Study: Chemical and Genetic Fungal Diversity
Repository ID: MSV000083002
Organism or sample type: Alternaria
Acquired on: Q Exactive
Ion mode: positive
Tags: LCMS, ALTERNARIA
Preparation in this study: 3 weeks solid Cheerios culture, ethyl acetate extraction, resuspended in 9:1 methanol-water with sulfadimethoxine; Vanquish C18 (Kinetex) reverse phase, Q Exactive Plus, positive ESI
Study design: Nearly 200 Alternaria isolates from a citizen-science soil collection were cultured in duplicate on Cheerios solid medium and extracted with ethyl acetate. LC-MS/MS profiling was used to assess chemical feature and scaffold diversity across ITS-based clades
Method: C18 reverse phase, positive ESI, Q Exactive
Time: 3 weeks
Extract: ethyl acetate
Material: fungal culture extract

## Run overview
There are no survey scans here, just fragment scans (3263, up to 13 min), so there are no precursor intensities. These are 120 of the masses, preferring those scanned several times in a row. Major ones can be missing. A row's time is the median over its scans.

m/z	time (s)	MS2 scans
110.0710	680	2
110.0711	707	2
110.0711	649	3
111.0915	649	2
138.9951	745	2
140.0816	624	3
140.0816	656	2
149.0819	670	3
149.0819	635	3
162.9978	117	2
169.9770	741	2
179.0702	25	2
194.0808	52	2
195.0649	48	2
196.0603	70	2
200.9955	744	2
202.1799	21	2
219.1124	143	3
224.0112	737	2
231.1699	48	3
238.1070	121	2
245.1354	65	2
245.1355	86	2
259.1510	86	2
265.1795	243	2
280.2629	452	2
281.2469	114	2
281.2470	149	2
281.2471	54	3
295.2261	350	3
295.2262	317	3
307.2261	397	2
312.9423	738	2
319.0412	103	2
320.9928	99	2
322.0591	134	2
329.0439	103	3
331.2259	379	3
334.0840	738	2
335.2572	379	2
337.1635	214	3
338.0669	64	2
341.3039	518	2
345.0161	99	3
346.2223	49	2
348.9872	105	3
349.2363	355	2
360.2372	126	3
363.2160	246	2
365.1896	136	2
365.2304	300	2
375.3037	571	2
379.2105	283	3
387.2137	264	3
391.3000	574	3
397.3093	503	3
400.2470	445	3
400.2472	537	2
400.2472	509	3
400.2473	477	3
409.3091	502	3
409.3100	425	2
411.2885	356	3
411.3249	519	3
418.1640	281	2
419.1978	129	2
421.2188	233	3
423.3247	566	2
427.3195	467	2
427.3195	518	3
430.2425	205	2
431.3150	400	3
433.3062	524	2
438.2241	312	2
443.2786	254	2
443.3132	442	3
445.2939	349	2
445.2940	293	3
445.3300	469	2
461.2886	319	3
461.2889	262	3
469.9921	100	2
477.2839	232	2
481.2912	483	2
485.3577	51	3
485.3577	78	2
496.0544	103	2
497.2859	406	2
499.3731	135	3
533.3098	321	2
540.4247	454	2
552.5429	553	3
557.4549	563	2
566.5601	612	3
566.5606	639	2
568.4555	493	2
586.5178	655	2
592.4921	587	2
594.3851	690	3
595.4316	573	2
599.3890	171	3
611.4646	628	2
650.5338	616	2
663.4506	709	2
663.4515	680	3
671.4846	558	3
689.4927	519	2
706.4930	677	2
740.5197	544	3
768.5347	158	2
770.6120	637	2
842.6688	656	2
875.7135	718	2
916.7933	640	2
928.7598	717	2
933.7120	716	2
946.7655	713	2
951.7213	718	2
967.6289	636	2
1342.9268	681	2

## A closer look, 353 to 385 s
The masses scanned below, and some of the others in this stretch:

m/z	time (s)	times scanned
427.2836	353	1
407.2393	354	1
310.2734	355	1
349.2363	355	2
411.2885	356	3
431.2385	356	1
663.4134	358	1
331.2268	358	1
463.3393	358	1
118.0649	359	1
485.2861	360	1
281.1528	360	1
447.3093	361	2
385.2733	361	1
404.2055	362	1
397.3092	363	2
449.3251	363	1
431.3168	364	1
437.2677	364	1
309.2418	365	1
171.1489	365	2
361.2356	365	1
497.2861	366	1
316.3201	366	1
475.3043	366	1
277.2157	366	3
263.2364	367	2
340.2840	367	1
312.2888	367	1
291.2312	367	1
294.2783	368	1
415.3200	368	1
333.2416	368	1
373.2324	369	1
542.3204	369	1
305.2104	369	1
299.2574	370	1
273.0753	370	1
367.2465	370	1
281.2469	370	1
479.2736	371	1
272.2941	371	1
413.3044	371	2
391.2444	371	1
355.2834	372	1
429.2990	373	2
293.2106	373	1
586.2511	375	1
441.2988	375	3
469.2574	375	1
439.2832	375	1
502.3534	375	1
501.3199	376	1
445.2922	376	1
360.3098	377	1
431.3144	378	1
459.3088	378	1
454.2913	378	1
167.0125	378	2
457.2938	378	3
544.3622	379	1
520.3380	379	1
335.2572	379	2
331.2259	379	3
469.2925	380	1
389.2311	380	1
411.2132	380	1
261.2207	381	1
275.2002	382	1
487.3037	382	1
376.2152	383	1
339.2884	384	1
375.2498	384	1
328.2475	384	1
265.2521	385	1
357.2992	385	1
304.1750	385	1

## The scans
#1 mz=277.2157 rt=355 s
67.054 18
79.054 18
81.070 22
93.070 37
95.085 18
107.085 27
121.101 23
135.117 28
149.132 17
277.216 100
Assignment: The ion is C18H29O2+. Confidence 1.00.
Peaks:
- 277.216 precursor
- 149.132 C11H17+
- 135.117 C10H15+
- 107.085 C8H11+
- 95.085 C7H11+
- 93.070 C7H9+
- 81.070 C6H9+
- 79.054 C6H7+
- 67.054 C5H7+

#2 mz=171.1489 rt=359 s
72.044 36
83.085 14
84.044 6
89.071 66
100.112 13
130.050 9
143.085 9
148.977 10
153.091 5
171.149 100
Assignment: Ion C9H19N2O+, likely [M+H]+ of C9H18N2O; structure open. Confidence 0.98.
Peaks:
- 171.149 precursor
- 100.112 C6H14N+ (C3H5NO lost)
- 89.071 C3H9N2O+ (C6H10 lost)
- 84.044 C4H6NO+ (C5H13N lost)
- 83.085 C6H11+ (C3H8N2O lost)
- 72.044 C3H6NO+ (C6H13N lost)

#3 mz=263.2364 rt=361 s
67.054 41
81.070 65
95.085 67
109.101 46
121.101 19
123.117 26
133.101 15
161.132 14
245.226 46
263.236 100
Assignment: The ion is C18H31O+. Confidence 1.00. Class: Fatty Acyls.
Peaks:
- 263.236 precursor
- 245.226 C18H29+ (H2O lost)
- 161.132 C12H17+
- 133.101 C10H13+
- 123.117 C9H15+
- 109.101 C8H13+
- 95.085 C7H11+
- 81.070 C6H9+
- 67.054 C5H7+

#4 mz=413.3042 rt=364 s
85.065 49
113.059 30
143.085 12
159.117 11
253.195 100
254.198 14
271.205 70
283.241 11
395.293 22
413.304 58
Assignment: The ion is C27H41O3+. Confidence 0.99. Class: Steroids and steroid derivatives.
Peaks:
- 413.304 precursor
- 395.293 C27H39O2+ (H2O lost)
- 283.241 C21H31+
- 271.205 C19H27O+
- 253.195 C19H25+
- 159.117 C12H15+
- 143.085 C11H11+
- 113.059 C6H9O2+
- 85.065 C5H9O+

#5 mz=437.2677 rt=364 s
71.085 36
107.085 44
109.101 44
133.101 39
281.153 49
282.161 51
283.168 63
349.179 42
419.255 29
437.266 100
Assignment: The ion is C28H37O4+. Confidence 0.98.
Peaks:
- 437.266 precursor
- 349.179 C23H25O3+ (C5H12O lost)
- 283.168 C19H23O2+
- 282.161 C19H22O2+•
- 281.153 C19H21O2+
- 133.101 C10H13+
- 109.101 C8H13+
- 107.085 C8H11+
- 71.085 C5H11+

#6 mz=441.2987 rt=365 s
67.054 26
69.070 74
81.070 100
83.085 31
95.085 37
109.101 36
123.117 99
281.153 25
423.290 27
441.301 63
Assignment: The ion is C28H41O4+. Confidence 0.93.
Peaks:
- 441.301 precursor
- 281.153 C19H21O2+
- 123.117 C9H15+
- 109.101 C8H13+
- 95.085 C7H11+
- 83.085 C6H11+
- 81.070 C6H9+
- 69.070 C5H9+
- 67.054 C5H7+

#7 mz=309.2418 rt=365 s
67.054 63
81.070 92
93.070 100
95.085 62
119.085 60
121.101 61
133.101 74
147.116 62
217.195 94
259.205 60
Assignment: The ion is C19H33O3+. Confidence 1.00.
Peaks:
- 259.205 C18H27O+
- 217.195 C16H25+ (C3H8O3 lost)
- 147.116 C11H15+
- 133.101 C10H13+
- 119.085 C9H11+
- 95.085 C7H11+
- 93.070 C7H9+
- 81.070 C6H9+
- 67.054 C5H7+

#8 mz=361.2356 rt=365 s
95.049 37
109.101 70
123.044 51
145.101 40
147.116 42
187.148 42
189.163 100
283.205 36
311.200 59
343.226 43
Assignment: The ion is C22H33O4+. Confidence 1.00. Class: Prenol lipids.
Peaks:
- 343.226 C22H31O3+ (H2O lost)
- 311.200 C21H27O2+
- 283.205 C20H27O+ (C2H6O3 lost)
- 189.163 C14H21+
- 187.148 C14H19+
- 147.116 C11H15+
- 145.101 C11H13+
- 123.044 C7H7O2+
- 109.101 C8H13+
- 95.049 C6H7O+

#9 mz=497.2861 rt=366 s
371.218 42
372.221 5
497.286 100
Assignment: Ion C28H42NaO6+, likely [M+Na]+ of C28H42O6; structure open. Confidence 0.97.
Peaks:
- 497.286 precursor
- 371.218 C21H32NaO4+

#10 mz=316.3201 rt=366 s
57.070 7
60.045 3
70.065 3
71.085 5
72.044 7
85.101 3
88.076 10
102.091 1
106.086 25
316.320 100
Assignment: The ion is C19H42NO2+. Confidence 1.00.
Peaks:
- 316.320 precursor
- 85.101 C6H13+
- 71.085 C5H11+
- 57.070 C4H9+

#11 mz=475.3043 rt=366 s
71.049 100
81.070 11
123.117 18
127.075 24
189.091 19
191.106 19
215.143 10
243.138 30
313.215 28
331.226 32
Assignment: The ion is C28H43O6+. Confidence 0.96.
Peaks:
- 331.226 C21H31O3+
- 313.215 C21H29O2+
- 243.138 C16H19O2+
- 215.143 C15H19O+
- 191.106 C12H15O2+
- 189.091 C12H13O2+
- 127.075 C7H11O2+
- 123.117 C9H15+
- 81.070 C6H9+
- 71.049 C4H7O+

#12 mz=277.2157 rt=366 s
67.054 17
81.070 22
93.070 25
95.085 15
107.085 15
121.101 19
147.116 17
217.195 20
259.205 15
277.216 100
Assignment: The ion is C18H29O2+. Confidence 1.00. Class: Fatty Acyls.
Peaks:
- 277.216 precursor
- 259.205 C18H27O+ (H2O lost)
- 217.195 C16H25+ (C2H4O2 lost)
- 147.116 C11H15+
- 107.085 C8H11+
- 95.085 C7H11+
- 93.070 C7H9+
- 81.070 C6H9+
- 67.054 C5H7+

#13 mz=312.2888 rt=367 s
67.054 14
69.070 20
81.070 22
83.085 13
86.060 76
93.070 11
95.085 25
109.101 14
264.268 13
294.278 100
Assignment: Tentatively the lipid SPB 19:2;O2 (C19H37NO2, [M+H]+). Confidence 0.88.
Peaks:
- 294.278 C19H36NO+ (H2O lost)
- 264.268 C18H34N+ (CH4O2 lost)
- 109.101 C8H13+
- 95.085 C7H11+
- 93.070 C7H9+
- 86.060 C4H8NO+
- 83.085 C6H11+
- 81.070 C6H9+
- 69.070 C5H9+
- 67.054 C5H7+

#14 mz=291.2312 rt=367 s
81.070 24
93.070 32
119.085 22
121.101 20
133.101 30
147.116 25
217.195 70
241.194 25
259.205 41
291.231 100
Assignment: The ion is C19H31O2+. Confidence 1.00.
Peaks:
- 291.231 precursor
- 259.205 C18H27O+ (CH4O lost)
- 241.194 C18H25+
- 217.195 C16H25+ (C3H6O2 lost)
- 147.116 C11H15+
- 133.101 C10H13+
- 119.085 C9H11+
- 93.070 C7H9+
- 81.070 C6H9+

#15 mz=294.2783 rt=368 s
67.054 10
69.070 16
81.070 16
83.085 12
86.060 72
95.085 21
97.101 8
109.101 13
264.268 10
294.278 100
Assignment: Elutes with scan 13, and together they fit one molecule, C19H37NO2, as [M+H]+ there and [M+H-H2O]+ here. That would make the ion C19H36NO+.
Peaks:
- 294.278 precursor
- 264.268 C18H34N+ (CH2O lost)
- 109.101 C8H13+
- 97.101 C7H13+
- 95.085 C7H11+
- 86.060 C4H8NO+
- 83.085 C6H11+
- 81.070 C6H9+
- 69.070 C5H9+
- 67.054 C5H7+

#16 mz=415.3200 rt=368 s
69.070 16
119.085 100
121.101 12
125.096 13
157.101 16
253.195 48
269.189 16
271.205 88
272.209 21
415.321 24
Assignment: C27H42O3, [M+H]+: diosgenin or an isomer (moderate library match). CC1CCC2(OC1)OC1CC3C4CC=C5CC(O)CCC5(C)C4CCC3(C)C1C2C. Compound class: Lipids and lipid-like molecules > Prenol lipids.
Peaks:
- 415.321 precursor
- 271.205 C19H27O+
- 253.195 C19H25+
- 157.101 C12H13+
- 119.085 C9H11+

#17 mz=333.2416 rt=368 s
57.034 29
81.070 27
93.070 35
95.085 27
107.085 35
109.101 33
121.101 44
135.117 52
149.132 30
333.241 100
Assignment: The ion is C21H33O3+. Confidence 1.00.
Peaks:
- 333.241 precursor
- 149.132 C11H17+
- 135.117 C10H15+
- 109.101 C8H13+
- 107.085 C8H11+
- 95.085 C7H11+
- 93.070 C7H9+
- 81.070 C6H9+
- 57.034 C3H5O+

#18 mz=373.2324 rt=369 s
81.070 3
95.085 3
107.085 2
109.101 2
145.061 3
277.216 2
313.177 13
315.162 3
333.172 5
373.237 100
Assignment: Small ions: 145.061 C5H9N2O3+, 109.101 C8H13+, 107.085 C8H11+, 95.085 C7H11+, 81.070 C6H9+.

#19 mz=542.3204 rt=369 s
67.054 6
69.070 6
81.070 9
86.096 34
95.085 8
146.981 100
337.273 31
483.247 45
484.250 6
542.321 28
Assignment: Ion C26H50NNaO7P+, likely [M+Na]+ of C26H50NO7P; structure open. Confidence 0.97. Class: Glycerophospholipids.
Peaks:
- 542.321 precursor
- 483.247 C23H41NaO7P+ (C3H9N lost)
- 337.273 C21H37O3+
- 146.981 C2H5NaO4P+
- 95.085 C7H11+
- 86.096 C5H12N+
- 81.070 C6H9+
- 69.070 C5H9+
- 67.054 C5H7+

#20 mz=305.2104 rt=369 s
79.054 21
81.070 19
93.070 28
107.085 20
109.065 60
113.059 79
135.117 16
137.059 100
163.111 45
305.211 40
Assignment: The ion is C19H29O3+. Confidence 1.00.
Peaks:
- 305.211 precursor
- 163.111 C11H15O+
- 137.059 C8H9O2+
- 135.117 C10H15+
- 113.059 C6H9O2+
- 109.065 C7H9O+
- 107.085 C8H11+
- 93.070 C7H9+
- 81.070 C6H9+
- 79.054 C6H7+

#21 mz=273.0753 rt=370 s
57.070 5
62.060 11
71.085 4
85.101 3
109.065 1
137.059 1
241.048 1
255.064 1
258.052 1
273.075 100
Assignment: Ion C15H13O5+, likely [M+H]+ of C15H12O5; structure open.

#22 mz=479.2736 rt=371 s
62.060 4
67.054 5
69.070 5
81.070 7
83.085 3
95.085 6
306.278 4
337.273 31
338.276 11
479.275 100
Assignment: Tentative composition C28H40NaO5+. Another ion of the same compound would help confirm this. Confidence 0.74.
Peaks:
- 479.275 precursor
- 337.273 C21H37O3+
- 95.085 C7H11+
- 83.085 C6H11+
- 81.070 C6H9+
- 69.070 C5H9+
- 67.054 C5H7+

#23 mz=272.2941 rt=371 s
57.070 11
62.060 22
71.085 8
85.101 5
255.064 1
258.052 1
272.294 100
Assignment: Ion C17H38NO+, likely [M+H]+ of C17H37NO; structure open. Confidence 0.97.
Possible structures for C17H37NO [M+H]+ (probability):
- CCCCCCCCCCCCCC(C)NCCO (in silico) (0.12)
- 2-pentadecoxyethanamine, CCCCCCCCCCCCCCCOCCN (0.10)
- something else (0.78)
Peaks:
- 272.294 precursor
- 85.101 C6H13+
- 71.085 C5H11+
- 62.060 C2H8NO+
- 57.070 C4H9+

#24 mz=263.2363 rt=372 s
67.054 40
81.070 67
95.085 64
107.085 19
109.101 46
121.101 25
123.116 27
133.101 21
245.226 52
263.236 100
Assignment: The ion is C18H31O+. Confidence 1.00.
Peaks:
- 263.236 precursor
- 245.226 C18H29+ (H2O lost)
- 133.101 C10H13+
- 123.116 C9H15+
- 109.101 C8H13+
- 107.085 C8H11+
- 95.085 C7H11+
- 81.070 C6H9+
- 67.054 C5H7+

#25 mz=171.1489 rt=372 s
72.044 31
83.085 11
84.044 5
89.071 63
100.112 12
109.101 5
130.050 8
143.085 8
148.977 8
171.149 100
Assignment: Ion C9H19N2O+, likely [M+H]+ of C9H18N2O; structure open. A better scan would help confirm this. Confidence 0.77.
Possible structures for C9H18N2O [M+H]+ (probability):
- 3-Cyclohexyl-1,1-dimethylurea, CN(C)C(=O)NC1CCCCC1 (0.22)
- something else (0.78)
Peaks:
- 171.149 precursor
- 109.101 C8H13+ (CH6N2O lost)
- 100.112 C6H14N+ (C3H5NO lost)
- 89.071 C3H9N2O+ (C6H10 lost)
- 84.044 C4H6NO+ (C5H13N lost)
- 83.085 C6H11+ (C3H8N2O lost)
- 72.044 C3H6NO+ (C6H13N lost)

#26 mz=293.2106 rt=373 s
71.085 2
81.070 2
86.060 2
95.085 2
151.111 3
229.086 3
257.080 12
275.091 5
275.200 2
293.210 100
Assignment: The ion is C18H29O3+. Confidence 0.98.
Peaks:
- 293.210 precursor
- 275.200 C18H27O2+ (H2O lost)
- 151.111 C10H15O+
- 95.085 C7H11+
- 81.070 C6H9+
- 71.085 C5H11+

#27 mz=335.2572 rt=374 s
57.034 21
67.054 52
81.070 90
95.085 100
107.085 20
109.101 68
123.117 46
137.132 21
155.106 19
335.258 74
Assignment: Tentatively the lipid MG 18:3 (C21H36O4, [M+H-H2O]+). Confidence 0.65.
Peaks:
- 335.258 precursor
- 155.106 C9H15O2+
- 137.132 C10H17+
- 123.117 C9H15+
- 109.101 C8H13+
- 107.085 C8H11+
- 95.085 C7H11+
- 81.070 C6H9+
- 67.054 C5H7+
- 57.034 C3H5O+

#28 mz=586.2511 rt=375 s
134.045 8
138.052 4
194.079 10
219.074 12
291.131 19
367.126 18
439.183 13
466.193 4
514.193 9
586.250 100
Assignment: Ion C31H37N3NaO7+, likely [M+Na]+ of C31H37N3O7; structure open. Confidence 0.96. Class: Peptidomimetics.
Possible structures for C31H37N3O7 [M+Na]+ (probability):
- CC1NC(=O)C(C(C)C)OC(=O)C(Cc2ccccc2)NC(=O)C(Cc2ccccc2)OC(=O)C2CCCN2C1=O (in silico) (0.14)
- something else (0.86)
Peaks:
- 586.250 precursor
- 514.193 C27H29N3NaO6+ (C4H8O lost)
- 466.193 C23H29N3NaO6+
- 439.183 C22H28N2NaO6+
- 367.126 C18H20N2NaO5+
- 291.131 C13H20N2NaO4+
- 219.074 C9H12N2NaO3+
- 194.079 C8H13NNaO3+
- 138.052 C5H9NNaO2+
- 134.045 C4H8NO4+

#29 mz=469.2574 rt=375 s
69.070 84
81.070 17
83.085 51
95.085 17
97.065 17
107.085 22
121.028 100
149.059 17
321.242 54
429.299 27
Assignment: Tentative composition C28H37O6+. Confidence 0.64.
Possible structures for C28H36O6 [M+H]+ (probability):
- CC(=O)OC1CC2C(C)(C)C(=O)CCC2(C)C2CCC3(C)C(=CC(=O)OC3c3ccoc3)C12C (0.31)
- something else (0.69)
Peaks:
- 321.242 C20H33O3+
- 149.059 C9H9O2+
- 121.028 C7H5O2+
- 107.085 C8H11+
- 97.065 C6H9O+
- 95.085 C7H11+
- 83.085 C6H11+
- 81.070 C6H9+
- 69.070 C5H9+

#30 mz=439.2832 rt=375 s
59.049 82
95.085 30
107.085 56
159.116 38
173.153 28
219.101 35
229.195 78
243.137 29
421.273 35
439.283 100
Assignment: The ion is C28H39O4+. Confidence 1.00.
Peaks:
- 439.283 precursor
- 421.273 C28H37O3+ (H2O lost)
- 243.137 C16H19O2+
- 229.195 C17H25+
- 219.101 C13H15O3+
- 173.153 C10H21O2+
- 159.116 C12H15+
- 107.085 C8H11+
- 95.085 C7H11+
- 59.049 C3H7O+

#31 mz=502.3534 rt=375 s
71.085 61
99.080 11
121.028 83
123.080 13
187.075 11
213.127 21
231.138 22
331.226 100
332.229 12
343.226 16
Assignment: Small ions: 123.080 C8H11O+, 99.080 C6H11O+, 71.085 C5H11+.

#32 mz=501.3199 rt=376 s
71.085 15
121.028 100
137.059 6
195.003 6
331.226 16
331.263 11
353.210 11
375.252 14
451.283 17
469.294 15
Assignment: The ion is C30H45O6+. Confidence 0.98.
Peaks:
- 469.294 C29H41O5+ (CH4O lost)
- 451.283 C29H39O4+
- 375.252 C23H35O4+
- 353.210 C23H29O3+
- 331.263 C22H35O2+
- 331.226 C21H31O3+
- 137.059 C8H9O2+
- 121.028 C7H5O2+
- 71.085 C5H11+

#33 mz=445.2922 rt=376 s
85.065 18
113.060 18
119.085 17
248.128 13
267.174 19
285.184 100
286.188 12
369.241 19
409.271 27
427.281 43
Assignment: Ion C27H41O5+, likely [M+H]+ of C27H40O5; structure open. Confidence 0.80. Class: Steroids and steroid derivatives.
Peaks:
- 369.241 C24H33O3+ (C3H8O2 lost)
- 285.184 C19H25O2+
- 267.174 C19H23O+
- 119.085 C9H11+
- 113.060 C6H9O2+
- 85.065 C5H9O+

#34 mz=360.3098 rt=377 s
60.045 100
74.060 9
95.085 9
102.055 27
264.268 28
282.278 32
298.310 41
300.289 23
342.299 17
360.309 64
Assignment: Tentative: Cer 20:0;O3 (C20H41NO4, [M+H]+). Compound class: ceramide.
Peaks:
- 360.309 precursor
- 342.299 C20H40NO3+ (H2O lost)
- 300.289 C18H38NO2+ (C2H4O2 lost)
- 282.278 C18H36NO+ (C2H6O3 lost)
- 264.268 C18H34N+
- 102.055 C4H8NO2+
- 95.085 C7H11+
- 74.060 C3H8NO+
- 60.045 C2H6NO+

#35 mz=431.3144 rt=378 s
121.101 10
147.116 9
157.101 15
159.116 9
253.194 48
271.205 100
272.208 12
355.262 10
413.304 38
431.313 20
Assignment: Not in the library, but it fragments like diosgenin (CC1CCC2(OC1)OC1CC3C4CC=C5CC(O)CCC5(C)C4CCC3(C)C1C2C) offset by +15.9949 = +O. Formula C27H42O4, [M+H]+. Suggests an extra oxygen (hydroxylated or oxidized form). The scaffold is a hypothesis.
Peaks:
- 431.313 precursor
- 271.205 C19H27O+
- 253.194 C19H25+
- 159.116 C12H15+
- 157.101 C12H13+
- 147.116 C11H15+

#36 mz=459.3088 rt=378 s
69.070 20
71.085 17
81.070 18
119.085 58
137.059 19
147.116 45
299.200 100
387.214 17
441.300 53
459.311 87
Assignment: The ion is C28H43O5+. Confidence 0.98.
Peaks:
- 459.311 precursor
- 441.300 C28H41O4+ (H2O lost)
- 299.200 C20H27O2+
- 147.116 C11H15+
- 137.059 C8H9O2+
- 119.085 C9H11+
- 81.070 C6H9+
- 71.085 C5H11+
- 69.070 C5H9+

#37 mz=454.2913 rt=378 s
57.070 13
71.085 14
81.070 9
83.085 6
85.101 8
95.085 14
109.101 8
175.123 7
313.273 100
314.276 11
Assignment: [M+H]+ of LPE 16:0, C21H44NO7P (rule-based lipid annotation).
Peaks:
- 313.273 C19H37O3+
- 109.101 C8H13+
- 95.085 C7H11+
- 85.101 C6H13+
- 83.085 C6H11+
- 81.070 C6H9+
- 71.085 C5H11+
- 57.070 C4H9+

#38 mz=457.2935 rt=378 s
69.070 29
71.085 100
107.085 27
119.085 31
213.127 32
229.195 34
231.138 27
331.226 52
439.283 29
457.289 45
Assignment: Precursor ion composition C28H41O5+; no structure assigned.
Peaks:
- 457.289 precursor
- 439.283 C28H39O4+ (H2O lost)
- 331.226 C21H31O3+
- 231.138 C15H19O2+
- 229.195 C17H25+
- 213.127 C15H17O+
- 119.085 C9H11+
- 107.085 C8H11+
- 71.085 C5H11+
- 69.070 C5H9+

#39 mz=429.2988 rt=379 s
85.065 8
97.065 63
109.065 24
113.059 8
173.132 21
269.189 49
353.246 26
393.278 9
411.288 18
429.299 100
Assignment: The ion is C27H41O4+. Confidence 1.00. Class: Steroids and steroid derivatives.
Peaks:
- 429.299 precursor
- 411.288 C27H39O3+ (H2O lost)
- 393.278 C27H37O2+ (2 H2O lost)
- 353.246 C24H33O2+ (C3H8O2 lost)
- 269.189 C19H25O+
- 173.132 C13H17+
- 113.059 C6H9O2+
- 109.065 C7H9O+
- 97.065 C6H9O+
- 85.065 C5H9O+

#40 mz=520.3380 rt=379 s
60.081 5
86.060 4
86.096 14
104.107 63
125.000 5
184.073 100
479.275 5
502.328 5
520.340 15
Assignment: Lipid: LPC 18:2 (C26H50NO7P, [M+H]+). Double-bond position and branching are not determined.
Peaks:
- 520.340 precursor
- 502.328 C26H49NO6P+ (H2O lost)
- 184.073 C5H15NO4P+
- 125.000 C2H6O4P+
- 104.107 C5H14NO+
- 86.096 C5H12N+
- 86.060 C4H8NO+
- 60.081 C3H10N+

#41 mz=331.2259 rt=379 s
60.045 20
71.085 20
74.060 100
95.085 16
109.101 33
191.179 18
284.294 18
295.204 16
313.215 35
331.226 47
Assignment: The ion is C21H31O3+. Confidence 1.00.
Peaks:
- 331.226 precursor
- 313.215 C21H29O2+ (H2O lost)
- 295.204 C21H27O+ (2 H2O lost)
- 191.179 C14H23+
- 109.101 C8H13+
- 95.085 C7H11+
- 71.085 C5H11+

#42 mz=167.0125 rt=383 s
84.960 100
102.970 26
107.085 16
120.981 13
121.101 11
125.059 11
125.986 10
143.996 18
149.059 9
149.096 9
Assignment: Likely calcium adduct ion: CaC5H7N2O2+. Confidence 0.54.

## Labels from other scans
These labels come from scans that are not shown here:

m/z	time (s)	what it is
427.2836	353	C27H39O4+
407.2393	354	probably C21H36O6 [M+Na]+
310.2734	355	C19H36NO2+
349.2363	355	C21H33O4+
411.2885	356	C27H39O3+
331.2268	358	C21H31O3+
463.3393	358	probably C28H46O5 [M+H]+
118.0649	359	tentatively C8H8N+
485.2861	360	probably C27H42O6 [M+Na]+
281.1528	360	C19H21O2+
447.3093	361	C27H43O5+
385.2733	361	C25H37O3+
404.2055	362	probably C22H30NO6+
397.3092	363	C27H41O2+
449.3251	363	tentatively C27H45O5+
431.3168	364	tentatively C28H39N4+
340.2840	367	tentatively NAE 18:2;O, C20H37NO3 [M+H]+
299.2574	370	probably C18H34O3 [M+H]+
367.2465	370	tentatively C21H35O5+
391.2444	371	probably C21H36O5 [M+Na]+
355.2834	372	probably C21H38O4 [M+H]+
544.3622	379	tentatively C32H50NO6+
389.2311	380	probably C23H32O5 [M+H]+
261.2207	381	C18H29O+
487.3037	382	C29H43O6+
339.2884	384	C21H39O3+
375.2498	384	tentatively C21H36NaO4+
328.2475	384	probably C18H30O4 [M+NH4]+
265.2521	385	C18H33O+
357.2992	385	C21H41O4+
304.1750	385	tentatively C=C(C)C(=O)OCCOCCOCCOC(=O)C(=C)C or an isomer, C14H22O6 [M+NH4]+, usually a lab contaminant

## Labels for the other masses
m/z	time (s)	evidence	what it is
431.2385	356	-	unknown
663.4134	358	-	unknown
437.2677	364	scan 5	C28H37O4+
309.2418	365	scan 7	C19H33O3+
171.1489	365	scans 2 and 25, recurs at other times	probably C9H18N2O [M+H]+ (perhaps background, or a peak's tail)
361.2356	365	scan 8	C22H33O4+
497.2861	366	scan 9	probably C28H42O6 [M+Na]+
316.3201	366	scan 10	C19H42NO2+
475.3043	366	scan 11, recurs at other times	C28H43O6+ (perhaps background, or a peak's tail)
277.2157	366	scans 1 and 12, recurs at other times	C18H29O2+ (perhaps background, or a peak's tail)
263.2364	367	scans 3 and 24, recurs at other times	C18H31O+ (perhaps background, or a peak's tail)
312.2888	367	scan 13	tentatively SPB 19:2;O2, C19H37NO2 [M+H]+
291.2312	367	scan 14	C19H31O2+
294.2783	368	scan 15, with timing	probably [M+H-H2O]+ of the molecule that gives 312.2888 (tentatively SPB 19:2;O2)
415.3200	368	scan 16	tentatively diosgenin or an isomer, C27H42O3 [M+H]+
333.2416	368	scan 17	C21H33O3+
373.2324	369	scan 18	unknown
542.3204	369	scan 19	probably C26H50NO7P [M+Na]+
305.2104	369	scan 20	C19H29O3+
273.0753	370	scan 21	probably C15H12O5 [M+H]+
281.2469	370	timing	probably [M+H-H2O]+ of the molecule that gives 299.2574 (C18H34O3)
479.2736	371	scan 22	tentatively C28H40NaO5+
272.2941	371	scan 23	probably C17H37NO [M+H]+
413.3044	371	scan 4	C27H41O3+
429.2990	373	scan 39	C27H41O4+
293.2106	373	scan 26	C18H29O3+
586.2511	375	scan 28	probably C31H37N3O7 [M+Na]+
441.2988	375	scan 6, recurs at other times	C28H41O4+ (perhaps background, or a peak's tail)
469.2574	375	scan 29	tentatively C28H37O6+
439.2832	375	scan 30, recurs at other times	C28H39O4+ (perhaps background, or a peak's tail)
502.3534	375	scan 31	unknown
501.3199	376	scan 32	C30H45O6+
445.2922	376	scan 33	probably C27H40O5 [M+H]+
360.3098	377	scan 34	tentatively Cer 20:0;O3 or an isomer, C20H41NO4 [M+H]+
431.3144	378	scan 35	probably C27H42O4 [M+H]+
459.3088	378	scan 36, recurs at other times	C28H43O5+ (perhaps background, or a peak's tail)
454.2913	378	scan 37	LPE 16:0, C21H44NO7P [M+H]+
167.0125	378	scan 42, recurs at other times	probably a calcium adduct ion (perhaps background, or a peak's tail)
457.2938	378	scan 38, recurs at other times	C28H41O5+ (perhaps background, or a peak's tail)
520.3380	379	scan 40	LPC 18:2, C26H50NO7P [M+H]+
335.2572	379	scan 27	tentatively MG 18:3, C21H36O4 [M+H-H2O]+
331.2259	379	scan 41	C21H31O3+
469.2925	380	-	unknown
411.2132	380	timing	probably [M+Na]+ of the molecule that gives 389.2311 (C23H32O5)
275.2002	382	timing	probably [M+H-2H2O]+ of the molecule that gives 328.2475 (C18H30O4)
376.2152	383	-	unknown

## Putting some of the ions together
- At 367 s, 2 masses probably come from one molecule, tentatively SPB 19:2;O2 (C19H37NO2): 312.2888 [M+H]+ and 294.2783 [M+H-H2O]+.
- At 370 s, 2 masses probably come from one molecule, C18H34O3: 299.2574 [M+H]+ and 281.2469 [M+H-H2O]+.
- At 380 s, 2 masses probably come from one molecule, C23H32O5: 389.2311 [M+H]+ and 411.2132 [M+Na]+.
- At 384 s, 2 masses probably come from one molecule, C18H30O4: 328.2475 [M+NH4]+ and 275.2002 [M+H-2H2O]+.